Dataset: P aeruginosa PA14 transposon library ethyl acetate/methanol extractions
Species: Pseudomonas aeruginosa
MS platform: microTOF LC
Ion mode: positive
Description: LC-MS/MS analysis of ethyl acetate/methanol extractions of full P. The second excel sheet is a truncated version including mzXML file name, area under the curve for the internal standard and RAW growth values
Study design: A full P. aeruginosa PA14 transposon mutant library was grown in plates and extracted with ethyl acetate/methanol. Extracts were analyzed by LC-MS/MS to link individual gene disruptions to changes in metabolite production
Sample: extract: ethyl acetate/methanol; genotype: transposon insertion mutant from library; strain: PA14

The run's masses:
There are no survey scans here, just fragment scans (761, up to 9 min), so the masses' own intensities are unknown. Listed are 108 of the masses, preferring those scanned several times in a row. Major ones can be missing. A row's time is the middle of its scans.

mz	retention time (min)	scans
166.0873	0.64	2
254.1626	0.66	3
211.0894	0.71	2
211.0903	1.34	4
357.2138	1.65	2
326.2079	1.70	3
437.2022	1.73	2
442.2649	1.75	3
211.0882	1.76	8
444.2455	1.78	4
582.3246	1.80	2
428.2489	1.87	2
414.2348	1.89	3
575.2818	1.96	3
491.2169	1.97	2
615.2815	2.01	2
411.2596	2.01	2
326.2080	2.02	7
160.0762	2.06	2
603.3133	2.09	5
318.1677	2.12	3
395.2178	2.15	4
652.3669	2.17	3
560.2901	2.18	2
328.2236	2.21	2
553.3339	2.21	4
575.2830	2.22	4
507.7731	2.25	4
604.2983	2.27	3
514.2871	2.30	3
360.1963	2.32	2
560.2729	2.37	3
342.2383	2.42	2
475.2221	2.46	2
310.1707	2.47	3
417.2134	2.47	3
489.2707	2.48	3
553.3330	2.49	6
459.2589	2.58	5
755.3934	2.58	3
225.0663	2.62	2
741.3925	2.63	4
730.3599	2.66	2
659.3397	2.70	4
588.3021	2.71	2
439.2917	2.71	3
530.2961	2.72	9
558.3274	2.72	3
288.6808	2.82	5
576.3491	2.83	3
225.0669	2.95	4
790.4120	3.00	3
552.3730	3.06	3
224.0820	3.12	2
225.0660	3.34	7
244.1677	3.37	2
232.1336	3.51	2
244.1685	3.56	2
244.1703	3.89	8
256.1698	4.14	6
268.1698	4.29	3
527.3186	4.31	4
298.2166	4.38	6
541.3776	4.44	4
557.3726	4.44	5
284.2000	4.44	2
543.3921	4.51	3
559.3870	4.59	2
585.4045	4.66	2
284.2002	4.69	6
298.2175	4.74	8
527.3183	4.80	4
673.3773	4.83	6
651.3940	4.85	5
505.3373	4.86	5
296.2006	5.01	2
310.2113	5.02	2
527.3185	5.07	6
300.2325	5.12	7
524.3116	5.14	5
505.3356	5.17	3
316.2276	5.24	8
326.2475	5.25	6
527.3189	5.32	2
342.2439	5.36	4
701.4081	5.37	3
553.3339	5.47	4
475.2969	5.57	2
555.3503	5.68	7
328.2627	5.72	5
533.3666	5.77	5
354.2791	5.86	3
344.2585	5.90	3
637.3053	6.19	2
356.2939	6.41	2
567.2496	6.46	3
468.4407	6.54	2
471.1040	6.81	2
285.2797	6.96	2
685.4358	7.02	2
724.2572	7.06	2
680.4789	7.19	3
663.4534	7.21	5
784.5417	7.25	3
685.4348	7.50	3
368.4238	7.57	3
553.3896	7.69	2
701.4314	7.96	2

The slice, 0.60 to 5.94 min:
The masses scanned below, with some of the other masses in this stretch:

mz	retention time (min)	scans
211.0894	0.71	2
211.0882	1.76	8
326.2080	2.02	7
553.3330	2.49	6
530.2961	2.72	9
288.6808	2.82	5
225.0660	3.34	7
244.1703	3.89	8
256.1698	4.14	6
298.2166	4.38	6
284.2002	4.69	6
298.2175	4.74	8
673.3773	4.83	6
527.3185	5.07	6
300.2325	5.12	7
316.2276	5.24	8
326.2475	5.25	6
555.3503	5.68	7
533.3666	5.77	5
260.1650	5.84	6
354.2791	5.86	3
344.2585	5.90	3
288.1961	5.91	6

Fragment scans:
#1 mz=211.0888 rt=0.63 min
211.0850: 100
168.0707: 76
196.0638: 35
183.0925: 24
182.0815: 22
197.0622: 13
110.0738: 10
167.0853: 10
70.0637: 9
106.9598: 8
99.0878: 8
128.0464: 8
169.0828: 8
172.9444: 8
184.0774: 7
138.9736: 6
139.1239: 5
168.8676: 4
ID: The ion is C13H11N2O+. Confidence 0.92.
Peak assignments:
183.0925 C12H11N2+
184.0774 C12H10NO+
211.0850 C13H11N2O+ (precursor)

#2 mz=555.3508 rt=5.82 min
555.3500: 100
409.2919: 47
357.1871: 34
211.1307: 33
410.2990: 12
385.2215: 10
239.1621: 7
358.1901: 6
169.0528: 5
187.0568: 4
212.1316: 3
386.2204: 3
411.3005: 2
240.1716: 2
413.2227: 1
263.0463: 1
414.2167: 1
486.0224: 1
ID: [M+Na]+ of C28H52O9; a weak lead is CCCCCCCCCC(CC(=O)O)OC(=O)CC(CCCCCCC)OC1OC(C)C(O)C(O)C1O or something close to it. Confidence 0.52. Class: Fatty Acyls.
Structure candidates for C28H52O9 [M+Na]+, most likely first:
40% CCCCCCCCCC(CC(=O)O)OC(=O)CC(CCCCCCC)OC1OC(C)C(O)C(O)C1O
15% CCCCCCCCCC(CC(=O)OC(CCCCCCC)CC(=O)O)OC1OC(C)C(O)C(O)C1O
45% other
Peak assignments:
211.1307 C10H20NaO3+
357.1871 C16H30NaO7+
409.2919 C22H42NaO5+
555.3500 C28H52NaO9+ (precursor)

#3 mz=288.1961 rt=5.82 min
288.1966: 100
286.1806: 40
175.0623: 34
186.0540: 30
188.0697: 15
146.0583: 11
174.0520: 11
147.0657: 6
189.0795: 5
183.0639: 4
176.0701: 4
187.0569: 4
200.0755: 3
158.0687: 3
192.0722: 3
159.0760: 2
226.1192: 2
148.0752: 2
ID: The ion is C18H26NO2+.

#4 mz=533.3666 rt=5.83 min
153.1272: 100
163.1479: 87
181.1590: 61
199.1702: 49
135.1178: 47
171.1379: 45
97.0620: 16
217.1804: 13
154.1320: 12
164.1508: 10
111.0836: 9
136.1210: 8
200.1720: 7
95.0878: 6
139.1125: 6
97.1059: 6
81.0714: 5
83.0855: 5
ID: [M+H]+ of C28H52O9; a weak lead is CCCCCCCCCC(CC(=O)OC(CCCCCCC)CC(=O)O)OC1OC(C)C(O)C(O)C1O or something close to it. Confidence 0.52. Class: Fatty Acyls.
Structure candidates for C28H52O9 [M+H]+, most likely first:
26% CCCCCCCCCC(CC(=O)OC(CCCCCCC)CC(=O)O)OC1OC(C)C(O)C(O)C1O
18% CCCCCCCCCC(CC(=O)O)OC(=O)CC(CCCCCCC)OC1OC(C)C(O)C(O)C1O
56% other
Peak assignments:
81.0714 C6H9+
83.0855 C6H11+
135.1178 C10H15+
139.1125 C9H15O+
153.1272 C10H17O+
163.1479 C12H19+
171.1379 C10H19O2+
181.1590 C12H21O+
199.1702 C12H23O2+
217.1804 C12H25O3+

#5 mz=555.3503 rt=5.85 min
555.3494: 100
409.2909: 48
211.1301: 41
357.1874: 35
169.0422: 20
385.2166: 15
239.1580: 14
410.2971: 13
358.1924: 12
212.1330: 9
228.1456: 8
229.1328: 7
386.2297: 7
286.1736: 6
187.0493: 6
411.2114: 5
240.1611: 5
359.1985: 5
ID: [M+Na]+ of C28H52O9; a weak lead is CCCCCCCCCC(CC(=O)O)OC(=O)CC(CCCCCCC)OC1OC(C)C(O)C(O)C1O or something close to it. Confidence 0.51. Class: Fatty Acyls.
Structure candidates for C28H52O9 [M+Na]+, most likely first:
40% CCCCCCCCCC(CC(=O)O)OC(=O)CC(CCCCCCC)OC1OC(C)C(O)C(O)C1O
15% CCCCCCCCCC(CC(=O)OC(CCCCCCC)CC(=O)O)OC1OC(C)C(O)C(O)C1O
45% other
Peak assignments:
211.1301 C10H20NaO3+
357.1874 C16H30NaO7+
385.2166 C18H34NaO7+
409.2909 C22H42NaO5+
555.3494 C28H52NaO9+ (precursor)

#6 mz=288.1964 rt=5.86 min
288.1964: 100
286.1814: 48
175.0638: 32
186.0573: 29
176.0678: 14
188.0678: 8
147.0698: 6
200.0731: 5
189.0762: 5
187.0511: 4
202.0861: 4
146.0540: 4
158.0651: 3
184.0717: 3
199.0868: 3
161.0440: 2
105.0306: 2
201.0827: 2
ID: The ion is C18H26NO2+.

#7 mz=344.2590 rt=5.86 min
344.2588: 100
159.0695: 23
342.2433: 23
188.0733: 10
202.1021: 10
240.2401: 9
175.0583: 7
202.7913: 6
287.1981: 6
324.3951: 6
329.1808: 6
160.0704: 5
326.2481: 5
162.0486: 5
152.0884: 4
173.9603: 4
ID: Ion formula probably C22H34NO2+.

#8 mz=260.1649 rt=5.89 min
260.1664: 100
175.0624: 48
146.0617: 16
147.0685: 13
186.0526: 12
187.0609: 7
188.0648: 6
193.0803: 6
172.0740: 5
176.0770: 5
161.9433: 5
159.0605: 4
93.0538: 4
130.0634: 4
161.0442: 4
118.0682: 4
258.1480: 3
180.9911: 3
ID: C16H22NO2+; most likely C16H21NO2 as [M+H]+. No structure assigned. Confidence 0.75.
Structure candidates for C16H21NO2 [M+H]+, most likely first:
37% 2-heptyl-3-hydroxy-4(1H)-Quinolone, CCCCCCCc1nc2ccccc2c(O)c1O
63% other
Peak assignments:
146.0617 C9H8NO+
260.1664 C16H22NO2+ (precursor)

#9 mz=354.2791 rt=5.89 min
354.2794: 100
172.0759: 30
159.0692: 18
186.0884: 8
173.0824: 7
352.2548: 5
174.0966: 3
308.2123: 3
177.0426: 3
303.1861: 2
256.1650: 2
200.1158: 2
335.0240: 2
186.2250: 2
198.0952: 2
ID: Ion formula probably C24H36NO+. A better scan would help confirm this. Confidence 0.73.
Peak assignments:
172.0759 C11H10NO+
354.2794 C24H36NO+ (precursor)

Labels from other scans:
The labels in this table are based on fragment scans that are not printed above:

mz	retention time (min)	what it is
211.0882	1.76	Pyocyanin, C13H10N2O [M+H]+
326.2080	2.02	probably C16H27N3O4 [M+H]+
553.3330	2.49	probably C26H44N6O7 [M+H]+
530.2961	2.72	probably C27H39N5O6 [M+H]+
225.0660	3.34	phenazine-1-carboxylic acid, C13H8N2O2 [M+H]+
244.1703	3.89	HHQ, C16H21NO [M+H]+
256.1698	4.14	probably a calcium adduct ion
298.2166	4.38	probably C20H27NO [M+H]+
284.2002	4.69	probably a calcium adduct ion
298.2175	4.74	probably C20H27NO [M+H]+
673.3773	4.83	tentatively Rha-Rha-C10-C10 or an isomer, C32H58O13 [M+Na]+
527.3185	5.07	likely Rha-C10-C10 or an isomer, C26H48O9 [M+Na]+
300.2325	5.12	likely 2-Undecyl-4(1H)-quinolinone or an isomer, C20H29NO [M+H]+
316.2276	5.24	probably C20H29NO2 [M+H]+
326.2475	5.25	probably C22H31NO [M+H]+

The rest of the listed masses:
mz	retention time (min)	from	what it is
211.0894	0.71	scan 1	C13H11N2O+
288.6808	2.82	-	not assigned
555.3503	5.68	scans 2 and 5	tentatively CCCCCCCCCC(CC(=O)O)OC(=O)CC(CCCCCCC)OC1OC(C)C(O)C(O)C1O or an isomer, C28H52O9 [M+Na]+
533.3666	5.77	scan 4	tentatively CCCCCCCCCC(CC(=O)OC(CCCCCCC)CC(=O)O)OC1OC(C)C(O)C(O)C1O or an isomer, C28H52O9 [M+H]+
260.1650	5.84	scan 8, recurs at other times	probably C16H21NO2 [M+H]+ (perhaps background, or a peak's tail)
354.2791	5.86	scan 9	tentatively C24H36NO+
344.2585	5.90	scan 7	tentatively C22H34NO2+
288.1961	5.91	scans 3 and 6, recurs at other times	probably C18H26NO2+ (perhaps background, or a peak's tail)